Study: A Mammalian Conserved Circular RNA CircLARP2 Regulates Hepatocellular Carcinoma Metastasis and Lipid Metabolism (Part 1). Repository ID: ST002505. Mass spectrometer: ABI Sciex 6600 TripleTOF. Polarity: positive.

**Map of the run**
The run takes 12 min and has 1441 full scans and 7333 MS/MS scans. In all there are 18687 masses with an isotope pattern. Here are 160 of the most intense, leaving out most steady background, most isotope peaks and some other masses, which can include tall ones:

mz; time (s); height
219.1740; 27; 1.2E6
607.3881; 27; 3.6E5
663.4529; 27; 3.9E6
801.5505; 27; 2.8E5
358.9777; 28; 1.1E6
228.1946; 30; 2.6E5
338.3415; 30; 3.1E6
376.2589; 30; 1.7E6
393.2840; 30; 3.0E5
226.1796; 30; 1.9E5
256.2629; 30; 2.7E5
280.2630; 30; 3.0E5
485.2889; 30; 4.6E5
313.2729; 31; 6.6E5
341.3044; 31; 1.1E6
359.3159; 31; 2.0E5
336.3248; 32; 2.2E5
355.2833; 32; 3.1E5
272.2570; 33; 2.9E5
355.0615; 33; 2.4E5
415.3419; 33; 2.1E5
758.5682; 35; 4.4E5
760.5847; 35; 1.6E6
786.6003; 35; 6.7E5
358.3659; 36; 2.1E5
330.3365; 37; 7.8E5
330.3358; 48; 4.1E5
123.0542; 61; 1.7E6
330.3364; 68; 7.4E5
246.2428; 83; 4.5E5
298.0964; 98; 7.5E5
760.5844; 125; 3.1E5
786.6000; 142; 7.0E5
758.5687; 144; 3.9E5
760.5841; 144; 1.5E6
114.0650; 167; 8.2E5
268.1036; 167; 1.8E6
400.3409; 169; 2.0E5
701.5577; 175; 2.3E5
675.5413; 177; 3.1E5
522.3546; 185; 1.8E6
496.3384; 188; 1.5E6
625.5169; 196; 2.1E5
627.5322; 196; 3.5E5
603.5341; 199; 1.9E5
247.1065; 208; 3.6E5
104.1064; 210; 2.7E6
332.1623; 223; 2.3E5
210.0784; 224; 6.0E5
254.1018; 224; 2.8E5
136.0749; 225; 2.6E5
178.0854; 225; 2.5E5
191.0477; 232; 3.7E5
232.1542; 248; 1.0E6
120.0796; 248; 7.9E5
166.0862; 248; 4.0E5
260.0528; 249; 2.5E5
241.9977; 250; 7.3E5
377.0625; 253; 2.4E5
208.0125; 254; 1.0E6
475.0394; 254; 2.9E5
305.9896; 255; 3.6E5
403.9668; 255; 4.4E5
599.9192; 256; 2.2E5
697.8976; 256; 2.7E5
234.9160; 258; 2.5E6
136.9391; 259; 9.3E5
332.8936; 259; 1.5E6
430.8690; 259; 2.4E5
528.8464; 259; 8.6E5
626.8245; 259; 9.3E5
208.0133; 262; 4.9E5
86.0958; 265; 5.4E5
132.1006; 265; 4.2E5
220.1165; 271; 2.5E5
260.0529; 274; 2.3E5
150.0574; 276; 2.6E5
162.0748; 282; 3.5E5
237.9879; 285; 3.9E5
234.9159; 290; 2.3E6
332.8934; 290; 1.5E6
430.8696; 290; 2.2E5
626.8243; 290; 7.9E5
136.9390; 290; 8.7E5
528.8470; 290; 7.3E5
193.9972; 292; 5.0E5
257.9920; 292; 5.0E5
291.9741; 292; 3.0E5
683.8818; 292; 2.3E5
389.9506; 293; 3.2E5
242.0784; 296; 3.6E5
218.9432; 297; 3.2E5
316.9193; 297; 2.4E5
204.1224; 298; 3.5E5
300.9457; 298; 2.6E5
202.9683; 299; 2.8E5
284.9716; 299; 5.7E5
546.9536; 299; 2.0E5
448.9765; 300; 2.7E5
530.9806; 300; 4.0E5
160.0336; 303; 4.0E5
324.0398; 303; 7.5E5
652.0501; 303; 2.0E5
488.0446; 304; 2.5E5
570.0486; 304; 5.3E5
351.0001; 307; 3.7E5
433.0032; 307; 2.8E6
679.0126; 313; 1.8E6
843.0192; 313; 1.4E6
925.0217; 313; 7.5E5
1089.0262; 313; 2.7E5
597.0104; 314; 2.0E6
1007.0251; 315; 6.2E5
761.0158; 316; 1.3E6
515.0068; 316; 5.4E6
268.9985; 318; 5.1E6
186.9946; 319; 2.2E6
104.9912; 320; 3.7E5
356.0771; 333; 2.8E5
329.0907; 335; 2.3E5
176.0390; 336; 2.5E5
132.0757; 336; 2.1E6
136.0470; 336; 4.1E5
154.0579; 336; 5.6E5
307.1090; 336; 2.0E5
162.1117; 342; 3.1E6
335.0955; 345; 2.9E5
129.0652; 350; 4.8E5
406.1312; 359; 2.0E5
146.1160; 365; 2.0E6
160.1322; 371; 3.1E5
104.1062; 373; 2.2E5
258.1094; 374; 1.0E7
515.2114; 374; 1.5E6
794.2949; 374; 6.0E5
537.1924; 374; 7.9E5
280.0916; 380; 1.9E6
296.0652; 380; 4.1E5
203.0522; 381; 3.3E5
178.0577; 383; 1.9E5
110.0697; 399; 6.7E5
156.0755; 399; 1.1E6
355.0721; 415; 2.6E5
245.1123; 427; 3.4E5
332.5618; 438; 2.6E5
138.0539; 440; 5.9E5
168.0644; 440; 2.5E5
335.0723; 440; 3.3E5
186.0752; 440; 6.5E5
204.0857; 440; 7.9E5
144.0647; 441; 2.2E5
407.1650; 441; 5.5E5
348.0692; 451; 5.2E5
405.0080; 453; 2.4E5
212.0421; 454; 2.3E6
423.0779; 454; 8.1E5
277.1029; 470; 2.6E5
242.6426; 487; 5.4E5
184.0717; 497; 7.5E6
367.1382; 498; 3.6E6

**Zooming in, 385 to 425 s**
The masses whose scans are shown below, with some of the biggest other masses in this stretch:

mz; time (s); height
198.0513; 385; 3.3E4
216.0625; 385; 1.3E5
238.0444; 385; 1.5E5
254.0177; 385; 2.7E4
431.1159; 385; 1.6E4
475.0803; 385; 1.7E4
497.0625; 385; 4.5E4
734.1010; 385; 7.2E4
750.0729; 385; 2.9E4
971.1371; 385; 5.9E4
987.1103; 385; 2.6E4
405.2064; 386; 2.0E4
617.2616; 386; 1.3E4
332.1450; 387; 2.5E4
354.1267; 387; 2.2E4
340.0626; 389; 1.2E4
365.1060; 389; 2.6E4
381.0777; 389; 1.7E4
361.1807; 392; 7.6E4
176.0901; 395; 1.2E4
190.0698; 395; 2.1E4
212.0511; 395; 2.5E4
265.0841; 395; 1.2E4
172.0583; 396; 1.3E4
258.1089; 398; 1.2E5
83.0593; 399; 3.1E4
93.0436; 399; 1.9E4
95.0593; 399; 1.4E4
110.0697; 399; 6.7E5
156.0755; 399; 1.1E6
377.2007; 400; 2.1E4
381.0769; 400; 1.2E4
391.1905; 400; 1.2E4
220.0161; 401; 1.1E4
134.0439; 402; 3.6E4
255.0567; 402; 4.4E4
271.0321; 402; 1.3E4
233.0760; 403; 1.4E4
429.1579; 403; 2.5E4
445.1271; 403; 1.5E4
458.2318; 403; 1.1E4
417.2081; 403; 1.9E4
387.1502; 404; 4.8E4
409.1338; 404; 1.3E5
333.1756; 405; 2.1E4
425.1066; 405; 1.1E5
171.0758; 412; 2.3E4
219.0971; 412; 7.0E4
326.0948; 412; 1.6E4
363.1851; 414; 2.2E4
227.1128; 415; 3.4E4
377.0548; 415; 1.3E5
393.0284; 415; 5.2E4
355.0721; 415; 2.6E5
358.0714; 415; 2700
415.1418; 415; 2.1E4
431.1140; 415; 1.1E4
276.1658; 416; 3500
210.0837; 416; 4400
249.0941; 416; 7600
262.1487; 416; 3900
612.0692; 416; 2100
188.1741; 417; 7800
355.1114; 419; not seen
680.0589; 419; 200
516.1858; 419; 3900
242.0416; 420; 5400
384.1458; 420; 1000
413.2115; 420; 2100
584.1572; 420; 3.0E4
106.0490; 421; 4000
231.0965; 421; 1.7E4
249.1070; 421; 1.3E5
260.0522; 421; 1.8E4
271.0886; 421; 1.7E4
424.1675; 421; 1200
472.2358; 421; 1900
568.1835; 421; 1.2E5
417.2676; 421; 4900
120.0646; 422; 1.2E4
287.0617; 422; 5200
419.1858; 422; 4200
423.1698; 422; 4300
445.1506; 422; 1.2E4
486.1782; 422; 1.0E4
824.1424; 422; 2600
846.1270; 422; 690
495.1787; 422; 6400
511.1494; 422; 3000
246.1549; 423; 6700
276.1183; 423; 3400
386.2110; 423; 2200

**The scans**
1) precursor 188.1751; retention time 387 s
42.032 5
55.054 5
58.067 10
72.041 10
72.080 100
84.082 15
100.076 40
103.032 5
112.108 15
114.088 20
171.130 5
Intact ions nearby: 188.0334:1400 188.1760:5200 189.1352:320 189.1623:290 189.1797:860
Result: Tentative: N1-Acetylspermidine (C9H21N3O, [M+H]+), C(CCNCCCCN)NC(C)=O, or a close isomer.
Peaks:
72.080: C4H10N+ (C5H12N2O lost)
84.082: C5H10N+ (C4H12N2O lost)
100.076: C5H10NO+ (C4H12N2 lost)

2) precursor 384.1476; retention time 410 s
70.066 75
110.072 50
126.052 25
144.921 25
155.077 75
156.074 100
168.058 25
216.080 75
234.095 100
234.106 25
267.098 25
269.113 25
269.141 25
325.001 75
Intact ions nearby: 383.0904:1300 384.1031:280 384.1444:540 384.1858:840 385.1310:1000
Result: Ion formula C14H26NO11+; adduct and structure open. A better scan would help confirm this. The spectrum may be mixed.

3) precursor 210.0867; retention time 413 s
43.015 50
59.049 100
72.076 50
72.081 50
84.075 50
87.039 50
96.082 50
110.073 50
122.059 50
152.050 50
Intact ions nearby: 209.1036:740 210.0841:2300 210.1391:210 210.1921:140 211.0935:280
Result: Best ion formula, uncertain: C9H12N3O3+. This ion alone may not settle the call. Much of the strong signal is not assigned to this ion.

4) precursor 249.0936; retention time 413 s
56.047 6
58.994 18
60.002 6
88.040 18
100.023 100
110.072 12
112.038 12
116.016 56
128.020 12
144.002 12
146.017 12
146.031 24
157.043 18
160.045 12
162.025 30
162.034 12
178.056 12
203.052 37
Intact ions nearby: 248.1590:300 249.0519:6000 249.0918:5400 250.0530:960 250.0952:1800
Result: Neutral losses: C2H6O to 203.052. By mass alone: 88.040 C3H6NO2+. The spectrum may be mixed.

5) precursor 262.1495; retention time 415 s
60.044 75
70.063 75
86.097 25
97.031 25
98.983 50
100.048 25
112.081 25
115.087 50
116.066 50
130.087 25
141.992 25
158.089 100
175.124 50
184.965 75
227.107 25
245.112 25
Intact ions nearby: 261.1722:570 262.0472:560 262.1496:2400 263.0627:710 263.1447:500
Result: By mass alone: 130.087 C6H12NO2+, 115.087 C5H11N2O+, 86.097 C5H12N+, 60.044 C2H6NO+. Possible markers: 86.097 (leucine or isoleucine immonium).

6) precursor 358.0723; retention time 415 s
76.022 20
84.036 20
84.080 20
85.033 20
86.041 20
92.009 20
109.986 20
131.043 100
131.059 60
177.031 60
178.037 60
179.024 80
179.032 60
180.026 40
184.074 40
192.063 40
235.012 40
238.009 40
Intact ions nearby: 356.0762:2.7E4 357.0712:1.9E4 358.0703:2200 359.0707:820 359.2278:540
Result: By mass alone: 84.080 C5H10N+. Possible markers: 84.080 (lysine or pipecolate immonium).

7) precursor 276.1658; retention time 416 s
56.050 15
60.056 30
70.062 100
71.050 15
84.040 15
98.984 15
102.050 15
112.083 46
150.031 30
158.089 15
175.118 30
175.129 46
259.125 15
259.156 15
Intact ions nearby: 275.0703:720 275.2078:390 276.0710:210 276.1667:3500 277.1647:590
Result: By mass alone: 71.050 C4H7O+, 56.050 C3H6N+.

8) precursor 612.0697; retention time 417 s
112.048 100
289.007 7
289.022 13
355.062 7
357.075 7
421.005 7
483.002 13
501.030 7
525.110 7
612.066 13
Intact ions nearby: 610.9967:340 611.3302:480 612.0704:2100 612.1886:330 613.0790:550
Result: Best ion formula, uncertain: C18H24N5O15P2+. A better scan would help confirm this.

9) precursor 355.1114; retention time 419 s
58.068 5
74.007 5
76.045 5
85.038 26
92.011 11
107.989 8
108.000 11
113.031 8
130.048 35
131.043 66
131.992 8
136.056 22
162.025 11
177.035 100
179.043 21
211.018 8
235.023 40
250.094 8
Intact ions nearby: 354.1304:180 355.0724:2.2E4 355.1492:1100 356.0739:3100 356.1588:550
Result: Unknown.

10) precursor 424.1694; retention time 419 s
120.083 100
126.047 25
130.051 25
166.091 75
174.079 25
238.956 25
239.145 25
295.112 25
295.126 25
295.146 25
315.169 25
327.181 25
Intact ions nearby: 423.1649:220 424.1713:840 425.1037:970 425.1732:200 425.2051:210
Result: Likely formula C19H25N3O8 ([M+H]+, ion C19H26N3O8+). The spectrum may be mixed.

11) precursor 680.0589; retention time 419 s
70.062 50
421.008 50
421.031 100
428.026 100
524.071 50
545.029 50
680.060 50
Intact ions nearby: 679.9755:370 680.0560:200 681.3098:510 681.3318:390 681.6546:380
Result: Best ion formula, uncertain: C19H25N5NaO17P2+. This ion alone may not settle the call. Confidence 0.56. The spectrum may be mixed.

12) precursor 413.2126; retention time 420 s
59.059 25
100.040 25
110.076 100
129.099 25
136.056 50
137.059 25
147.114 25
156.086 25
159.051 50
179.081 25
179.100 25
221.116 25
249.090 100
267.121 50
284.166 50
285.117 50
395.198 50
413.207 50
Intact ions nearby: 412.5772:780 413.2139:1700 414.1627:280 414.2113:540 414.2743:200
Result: By mass alone: 100.040 C4H6NO2+, 59.059 C2H7N2+.

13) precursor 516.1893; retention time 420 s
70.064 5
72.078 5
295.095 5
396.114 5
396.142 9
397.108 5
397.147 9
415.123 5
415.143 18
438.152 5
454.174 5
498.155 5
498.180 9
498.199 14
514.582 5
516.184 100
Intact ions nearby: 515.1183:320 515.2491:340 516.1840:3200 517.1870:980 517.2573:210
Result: Neutral losses: H2O to 498.180. By mass alone: 70.064 C4H8N+. Possible markers: 70.064 (proline immonium).

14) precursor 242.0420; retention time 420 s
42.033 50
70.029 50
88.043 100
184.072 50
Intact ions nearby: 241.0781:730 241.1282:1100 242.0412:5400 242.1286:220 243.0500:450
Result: Ion formula C6H13NO7P+; adduct and structure open. This ion alone may not settle the call. Confidence 0.97.
Peaks:
42.033: C2H4N+
70.029: C3H4NO+ (C3H9O6P lost)

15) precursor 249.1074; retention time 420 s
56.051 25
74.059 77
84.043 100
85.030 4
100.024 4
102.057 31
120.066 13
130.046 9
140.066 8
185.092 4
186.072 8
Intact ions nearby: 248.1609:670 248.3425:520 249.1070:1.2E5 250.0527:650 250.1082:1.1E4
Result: Likely gamma-glutamylthreonine, CC(O)C(NC(=O)CCC(N)C(=O)O)C(=O)O (C9H16N2O6, [M+H]+). Confidence 0.76.
Chance of each structure for C9H16N2O6 [M+H]+:
gamma-glutamylthreonine, CC(O)C(NC(=O)CCC(N)C(=O)O)C(=O)O, p=76%
none of these, p=24%
Peaks:
56.051: C3H6N+ (C6H11NO6 lost)
74.059: C3H8NO+ (C6H9NO5 lost)
84.043: C4H6NO+ (C5H11NO5 lost)
120.066: C4H10NO3+ (*NC(C(=O)O)C(C)O)
185.092: C8H13N2O3+ (CH2O2 + H2O lost)

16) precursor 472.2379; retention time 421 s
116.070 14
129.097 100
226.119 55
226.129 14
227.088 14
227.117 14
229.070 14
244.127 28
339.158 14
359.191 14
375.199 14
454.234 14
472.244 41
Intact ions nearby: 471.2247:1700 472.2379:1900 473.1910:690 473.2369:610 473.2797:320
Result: Likely formula C20H33N5O8 ([M+H]+, ion C20H34N5O8+). Confidence 0.92. Likely class: Carboxylic acids and derivatives.
Chance of each structure for C20H33N5O8 [M+H]+:
CC(=O)NC(C)C(=O)NC(CC(=O)O)C(=O)NC(CCCCN)C(=O)N1CCCC1C(=O)O, p=53%
none of these, p=47%
Peaks:
116.070: C5H10NO2+
226.119: C10H16N3O3+
227.088: C6H15N2O7+
227.117: C14H15N2O+
359.191: C15H27N4O6+ (C5H7NO2 lost)
472.244: C20H34N5O8+ (precursor)

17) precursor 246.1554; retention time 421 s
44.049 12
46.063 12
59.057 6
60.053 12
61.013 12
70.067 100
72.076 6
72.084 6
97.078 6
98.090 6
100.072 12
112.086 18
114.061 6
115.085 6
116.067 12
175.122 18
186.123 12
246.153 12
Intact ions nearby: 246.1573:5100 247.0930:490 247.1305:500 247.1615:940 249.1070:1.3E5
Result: Best ion formula, uncertain: C9H20N5O3+. This spectrum alone may not be enough to confirm it. Much of the strong signal is not assigned to this ion.

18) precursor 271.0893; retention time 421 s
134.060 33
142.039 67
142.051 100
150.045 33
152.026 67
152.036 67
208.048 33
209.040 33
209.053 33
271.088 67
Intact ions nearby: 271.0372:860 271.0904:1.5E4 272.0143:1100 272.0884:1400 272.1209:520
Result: Appears at about the same time as scan 15, and together they fit one molecule, C9H16N2O6, as [M+H]+ there and [M+Na]+ here. That would make the ion C9H16N2NaO6+.
Chance of each structure for C9H16N2O6 [M+Na]+:
gamma-glutamylthreonine, CC(O)C(NC(=O)CCC(N)C(=O)O)C(=O)O, p=16%
Glu-Thr, CC(O)C(NC(=O)C(N)CCC(=O)O)C(=O)O, p=3%
none of these, p=81%
Peaks:
134.060: C8H8NO+
142.051: C6H8NO3+ (C3H8NNaO3 lost)
209.040: C8H10NaO5+ (CH6N2O lost)
209.053: C7H10N2NaO4+ (C2H6O2 lost)
271.088: C9H16N2NaO6+ (precursor)

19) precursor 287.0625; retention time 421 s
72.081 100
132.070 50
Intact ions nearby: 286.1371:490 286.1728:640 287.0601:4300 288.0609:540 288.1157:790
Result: Appears at about the same time as scan 15, and the two masses fit one molecule, C9H16N2O6, as [M+H]+ there and [M+K]+ here. Likely gamma-glutamylthreonine, CC(O)C(NC(=O)CCC(N)C(=O)O)C(=O)O (C9H16N2O6, [M+K]+). This ion alone may not settle the call. Confidence 0.72.
Peaks:
72.081: C4H10N+

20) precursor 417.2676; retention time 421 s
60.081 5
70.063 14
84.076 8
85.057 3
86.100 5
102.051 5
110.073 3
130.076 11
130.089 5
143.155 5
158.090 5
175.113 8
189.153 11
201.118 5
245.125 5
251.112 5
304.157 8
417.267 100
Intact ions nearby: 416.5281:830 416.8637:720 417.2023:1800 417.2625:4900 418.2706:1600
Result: By mass alone: 143.155 C8H19N2+, 60.081 C3H10N+.

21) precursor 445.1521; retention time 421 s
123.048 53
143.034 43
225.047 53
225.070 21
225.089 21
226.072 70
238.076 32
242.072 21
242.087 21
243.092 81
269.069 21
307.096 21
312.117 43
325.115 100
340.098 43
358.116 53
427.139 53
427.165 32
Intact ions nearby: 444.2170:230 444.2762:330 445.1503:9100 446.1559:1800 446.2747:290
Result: Neutral losses: C8H13NO5 to 242.072.

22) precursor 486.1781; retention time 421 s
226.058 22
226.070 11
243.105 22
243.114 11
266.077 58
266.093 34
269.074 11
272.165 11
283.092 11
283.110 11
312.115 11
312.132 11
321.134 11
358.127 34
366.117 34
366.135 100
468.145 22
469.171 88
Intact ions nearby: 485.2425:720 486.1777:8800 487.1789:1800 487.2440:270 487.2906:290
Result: No confident match or formula.

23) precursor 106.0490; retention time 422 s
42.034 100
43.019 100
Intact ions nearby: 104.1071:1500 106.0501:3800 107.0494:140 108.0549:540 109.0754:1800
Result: Likely SERINE, NC(CO)C(=O)O (C3H7NO3, [M+H]+). A better scan would help confirm this. Confidence 0.73.
Chance of each structure for C3H7NO3 [M+H]+:
SERINE, NC(CO)C(=O)O, p=73%
none of these, p=27%
Peaks:
42.034: C2H4N+ (CH2O2 + H2O lost)

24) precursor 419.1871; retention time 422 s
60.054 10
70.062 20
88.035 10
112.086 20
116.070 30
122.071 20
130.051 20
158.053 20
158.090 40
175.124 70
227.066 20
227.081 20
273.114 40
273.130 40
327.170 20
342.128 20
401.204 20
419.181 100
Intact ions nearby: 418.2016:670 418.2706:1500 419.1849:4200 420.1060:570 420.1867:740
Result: Neutral losses: C6H10O4 to 273.130. By mass alone: 116.070 C5H10NO2+.

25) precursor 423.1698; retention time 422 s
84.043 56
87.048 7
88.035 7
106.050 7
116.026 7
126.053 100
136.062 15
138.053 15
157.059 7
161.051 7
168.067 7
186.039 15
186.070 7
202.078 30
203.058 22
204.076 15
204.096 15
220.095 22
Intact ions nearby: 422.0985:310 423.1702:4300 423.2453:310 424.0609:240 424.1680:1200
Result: By mass alone: 106.050 C3H8NO3+. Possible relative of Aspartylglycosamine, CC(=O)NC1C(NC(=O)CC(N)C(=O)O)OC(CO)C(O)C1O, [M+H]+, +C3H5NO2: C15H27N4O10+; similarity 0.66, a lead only.

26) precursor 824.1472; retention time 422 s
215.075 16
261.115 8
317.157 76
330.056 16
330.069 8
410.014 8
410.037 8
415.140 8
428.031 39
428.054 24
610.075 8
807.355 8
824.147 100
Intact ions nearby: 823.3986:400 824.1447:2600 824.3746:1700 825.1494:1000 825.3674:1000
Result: Likely Propionyl-CoA, CCC(=O)SCCNC(=O)CCNC(=O)C(O)C(C)(C)COP(=O)(O)OP(=O)(O)OCC1OC(n2cnc3c(N)ncnc32)C(O)C1OP(=O)(O)O (C24H40N7O17P3S, [M+H]+). Confidence 0.81.
Chance of each structure for C24H40N7O17P3S [M+H]+:
Propionyl-CoA, CCC(=O)SCCNC(=O)CCNC(=O)C(O)C(C)(C)COP(=O)(O)OP(=O)(O)OCC1OC(n2cnc3c(N)ncnc32)C(O)C1OP(=O)(O)O, p=81%
CC(=O)CSCCNC(=O)CCNC(=O)C(O)C(C)(C)COP(=O)(O)OP(=O)(O)OCC1OC(n2cnc3c(N)ncnc32)C(O)C1OP(=O)(O)O, p=14%
none of these, p=5%

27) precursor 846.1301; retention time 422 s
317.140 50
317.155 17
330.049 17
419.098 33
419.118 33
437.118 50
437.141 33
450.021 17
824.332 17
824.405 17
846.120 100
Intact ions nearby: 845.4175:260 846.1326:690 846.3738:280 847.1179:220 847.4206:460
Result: Comes out with scan 26, and the two masses fit one molecule, C24H40N7O17P3S, as [M+H]+ there and [M+Na]+ here. Likely Propionyl-CoA, CCC(=O)SCCNC(=O)CCNC(=O)C(O)C(C)(C)COP(=O)(O)OP(=O)(O)OCC1OC(n2cnc3c(N)ncnc32)C(O)C1OP(=O)(O)O (C24H40N7O17P3S, [M+Na]+). Confidence 0.75. The spectrum may be mixed.
Chance of each structure for C24H40N7O17P3S [M+Na]+:
Propionyl-CoA, CCC(=O)SCCNC(=O)CCNC(=O)C(O)C(C)(C)COP(=O)(O)OP(=O)(O)OCC1OC(n2cnc3c(N)ncnc32)C(O)C1OP(=O)(O)O, p=75%
CC(=O)CSCCNC(=O)CCNC(=O)C(O)C(C)(C)COP(=O)(O)OP(=O)(O)OCC1OC(n2cnc3c(N)ncnc32)C(O)C1OP(=O)(O)O, p=11%
CSC(=O)CCCNC(=O)CCNC(=O)C(O)C(C)(C)COP(=O)(O)OP(=O)(O)OCC1OC(n2cnc3c(N)ncnc32)C(O)C1OP(=O)(O)O, p=4%
none of these, p=10%

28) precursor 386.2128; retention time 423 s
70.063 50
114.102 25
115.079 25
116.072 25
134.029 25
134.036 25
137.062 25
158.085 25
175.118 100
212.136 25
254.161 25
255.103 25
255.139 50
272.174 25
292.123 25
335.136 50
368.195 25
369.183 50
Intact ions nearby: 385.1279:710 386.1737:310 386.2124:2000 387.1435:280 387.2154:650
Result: By mass alone: 116.072 C5H10NO2+, 114.102 C5H12N3+.

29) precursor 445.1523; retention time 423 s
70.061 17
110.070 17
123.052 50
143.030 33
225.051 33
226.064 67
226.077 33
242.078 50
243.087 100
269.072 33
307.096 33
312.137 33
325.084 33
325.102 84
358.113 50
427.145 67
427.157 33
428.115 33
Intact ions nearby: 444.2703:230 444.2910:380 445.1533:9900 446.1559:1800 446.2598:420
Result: Formula only (level 4): ion C19H19F2N8O3+; adduct uncertain.
Peaks:
110.070: C5H8N3+
358.113: C17H14F2N5O2+ (C2H5N3O lost)
427.145: C19H17F2N8O2+ (H2O lost)

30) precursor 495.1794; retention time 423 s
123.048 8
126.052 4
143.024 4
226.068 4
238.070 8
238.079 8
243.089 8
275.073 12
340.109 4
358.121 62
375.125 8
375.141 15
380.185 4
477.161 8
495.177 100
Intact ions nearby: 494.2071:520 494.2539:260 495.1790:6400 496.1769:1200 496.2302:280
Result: No confident match or formula.

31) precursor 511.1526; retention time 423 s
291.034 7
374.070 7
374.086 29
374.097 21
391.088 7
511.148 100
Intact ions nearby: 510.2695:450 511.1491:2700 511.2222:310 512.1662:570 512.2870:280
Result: Tentative formulas, best first: C22H27N2O12+ 0.09.

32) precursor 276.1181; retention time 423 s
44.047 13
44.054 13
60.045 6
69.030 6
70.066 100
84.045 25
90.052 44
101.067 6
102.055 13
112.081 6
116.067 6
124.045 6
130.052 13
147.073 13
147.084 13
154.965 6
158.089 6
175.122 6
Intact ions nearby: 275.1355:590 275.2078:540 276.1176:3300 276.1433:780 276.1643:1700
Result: Likely formula C10H17N3O6 ([M+H]+, ion C10H18N3O6+). A better scan would help confirm this. Confidence 0.93.
Chance of each structure for C10H17N3O6 [M+H]+:
Gln-Glu, NC(=O)CCC(N)C(=O)NC(CCC(=O)O)C(=O)O, p=14%
none of these, p=86%
Peaks:
60.045: C2H6NO+
70.066: C4H8N+
84.045: C4H6NO+ (C6H12N2O5 lost)
102.055: C4H8NO2+ (C6H10N2O4 lost)

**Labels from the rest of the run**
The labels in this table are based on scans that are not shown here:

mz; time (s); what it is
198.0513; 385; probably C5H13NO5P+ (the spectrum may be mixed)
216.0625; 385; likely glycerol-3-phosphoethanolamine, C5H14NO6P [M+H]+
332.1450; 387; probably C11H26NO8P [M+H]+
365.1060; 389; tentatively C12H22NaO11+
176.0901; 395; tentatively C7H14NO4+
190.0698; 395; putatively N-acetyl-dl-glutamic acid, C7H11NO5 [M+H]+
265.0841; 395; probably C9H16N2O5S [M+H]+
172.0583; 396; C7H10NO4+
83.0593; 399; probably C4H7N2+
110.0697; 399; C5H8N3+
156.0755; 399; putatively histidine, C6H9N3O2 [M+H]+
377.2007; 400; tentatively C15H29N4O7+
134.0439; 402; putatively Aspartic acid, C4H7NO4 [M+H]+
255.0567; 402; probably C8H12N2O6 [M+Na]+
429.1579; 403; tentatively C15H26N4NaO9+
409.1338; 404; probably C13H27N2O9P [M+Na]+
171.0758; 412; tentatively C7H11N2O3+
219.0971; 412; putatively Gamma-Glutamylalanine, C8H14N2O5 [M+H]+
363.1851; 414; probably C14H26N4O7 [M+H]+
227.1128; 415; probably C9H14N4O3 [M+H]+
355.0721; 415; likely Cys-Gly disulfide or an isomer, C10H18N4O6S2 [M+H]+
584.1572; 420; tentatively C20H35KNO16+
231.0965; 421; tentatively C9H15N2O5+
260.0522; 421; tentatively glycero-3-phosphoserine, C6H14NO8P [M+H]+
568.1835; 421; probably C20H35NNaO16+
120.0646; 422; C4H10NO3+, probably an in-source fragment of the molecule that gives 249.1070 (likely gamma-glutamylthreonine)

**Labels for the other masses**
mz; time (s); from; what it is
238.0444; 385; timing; probably [M+Na]+ of the molecule that gives 216.0625 (likely glycerol-3-phosphoethanolamine)
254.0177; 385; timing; probably [M+K]+ of the molecule that gives 216.0625 (likely glycerol-3-phosphoethanolamine)
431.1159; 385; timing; probably [2M+H]+ of the molecule that gives 216.0625 (likely glycerol-3-phosphoethanolamine)
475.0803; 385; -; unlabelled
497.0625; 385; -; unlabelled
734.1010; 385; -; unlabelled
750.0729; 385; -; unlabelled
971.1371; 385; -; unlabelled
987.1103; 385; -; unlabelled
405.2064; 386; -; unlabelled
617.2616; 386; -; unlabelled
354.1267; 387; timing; probably [M+Na]+ of the molecule that gives 332.1450 (C11H26NO8P)
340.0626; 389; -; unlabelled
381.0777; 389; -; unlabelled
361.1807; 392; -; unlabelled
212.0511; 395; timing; probably [M+Na]+ of the molecule that gives 190.0698 (putatively N-acetyl-dl-glutamic acid)
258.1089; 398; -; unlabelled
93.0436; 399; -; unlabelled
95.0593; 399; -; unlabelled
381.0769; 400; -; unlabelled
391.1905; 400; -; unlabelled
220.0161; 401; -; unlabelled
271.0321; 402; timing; probably [M+K]+ of the molecule that gives 255.0567 (C8H12N2O6)
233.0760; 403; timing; probably [M+H]+ of the molecule that gives 255.0567 (C8H12N2O6)
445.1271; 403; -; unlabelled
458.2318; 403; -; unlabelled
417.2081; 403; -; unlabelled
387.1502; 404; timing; probably [M+H]+ of the molecule that gives 409.1338 (C13H27N2O9P)
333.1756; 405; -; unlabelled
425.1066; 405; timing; probably [M+K]+ of the molecule that gives 409.1338 (C13H27N2O9P)
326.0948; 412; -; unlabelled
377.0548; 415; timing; probably [M+Na]+ of the molecule that gives 355.0721 (likely Cys-Gly disulfide or an isomer)
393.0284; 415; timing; probably [M+K]+ of the molecule that gives 355.0721 (likely Cys-Gly disulfide or an isomer)
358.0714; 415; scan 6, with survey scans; probably an isotope peak of 355.0721
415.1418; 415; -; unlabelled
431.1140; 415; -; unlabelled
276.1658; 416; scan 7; unlabelled
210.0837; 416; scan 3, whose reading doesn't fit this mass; unlabelled
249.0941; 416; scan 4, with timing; probably [M+Na]+ of the molecule that gives 227.1128 (C9H14N4O3)
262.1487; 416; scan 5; unlabelled
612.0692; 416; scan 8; tentatively C18H24N5O15P2+
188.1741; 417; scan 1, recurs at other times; tentatively N1-Acetylspermidine or an isomer, C9H21N3O [M+H]+ (perhaps background, or a peak's tail)
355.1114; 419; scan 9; unlabelled
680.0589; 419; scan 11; tentatively C19H25N5NaO17P2+ (the spectrum may be mixed)
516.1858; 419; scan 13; unlabelled
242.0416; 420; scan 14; probably C6H13NO7P+
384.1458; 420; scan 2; probably C14H26NO11+ (the spectrum may be mixed)
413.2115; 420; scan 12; unlabelled
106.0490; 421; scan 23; likely SERINE, C3H7NO3 [M+H]+
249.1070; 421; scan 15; likely gamma-glutamylthreonine, C9H16N2O6 [M+H]+
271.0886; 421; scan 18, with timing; probably [M+Na]+ of the molecule that gives 249.1070 (likely gamma-glutamylthreonine)
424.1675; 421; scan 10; probably C19H25N3O8 [M+H]+ (the spectrum may be mixed)
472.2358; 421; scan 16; probably C20H33N5O8 [M+H]+
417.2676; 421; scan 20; unlabelled
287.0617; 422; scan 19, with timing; probably [M+K]+ of the molecule that gives 249.1070 (likely gamma-glutamylthreonine)
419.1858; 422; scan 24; unlabelled
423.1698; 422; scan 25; unlabelled
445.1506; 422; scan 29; C19H19F2N8O3+
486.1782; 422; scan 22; unlabelled
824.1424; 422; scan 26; likely Propionyl-CoA, C24H40N7O17P3S [M+H]+
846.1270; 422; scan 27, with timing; probably [M+Na]+ of the molecule that gives 824.1424 (likely Propionyl-CoA)
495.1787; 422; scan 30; unlabelled
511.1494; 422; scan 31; unlabelled
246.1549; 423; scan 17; tentatively C9H20N5O3+ (the spectrum may be mixed)
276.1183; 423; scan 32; probably C10H17N3O6 [M+H]+
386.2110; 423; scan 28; unlabelled

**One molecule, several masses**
- At 385 s, 4 masses probably come from one molecule, likely glycerol-3-phosphoethanolamine (C5H14NO6P): 216.0625 [M+H]+, 238.0444 [M+Na]+, 254.0177 [M+K]+ and 431.1159 [2M+H]+.
- At 387 s, 2 masses probably come from one molecule, C11H26NO8P: 332.1450 [M+H]+ and 354.1267 [M+Na]+.
- At 395 s, 2 masses probably come from one molecule, putatively N-acetyl-dl-glutamic acid (C7H11NO5): 190.0698 [M+H]+ and 212.0511 [M+Na]+.
- At 402 s, 3 masses probably come from one molecule, C8H12N2O6: 255.0567 [M+Na]+, 233.0760 [M+H]+ and 271.0321 [M+K]+.
- At 404 s, 3 masses probably come from one molecule, C13H27N2O9P: 409.1338 [M+Na]+, 387.1502 [M+H]+ and 425.1066 [M+K]+.
- At 415 s, 2 masses probably come from one molecule, C9H14N4O3: 227.1128 [M+H]+ and 249.0941 [M+Na]+.
- At 415 s, 3 masses probably come from one molecule, likely Cys-Gly disulfide or an isomer (C10H18N4O6S2): 355.0721 [M+H]+, 377.0548 [M+Na]+ and 393.0284 [M+K]+.
- At 421 s, 4 masses probably come from one molecule, likely gamma-glutamylthreonine (C9H16N2O6): 249.1070 [M+H]+, 271.0886 [M+Na]+, 287.0617 [M+K]+ and 120.0646 fragment.
- At 422 s, 2 masses probably come from one molecule, likely Propionyl-CoA (C24H40N7O17P3S): 824.1424 [M+H]+ and 846.1270 [M+Na]+.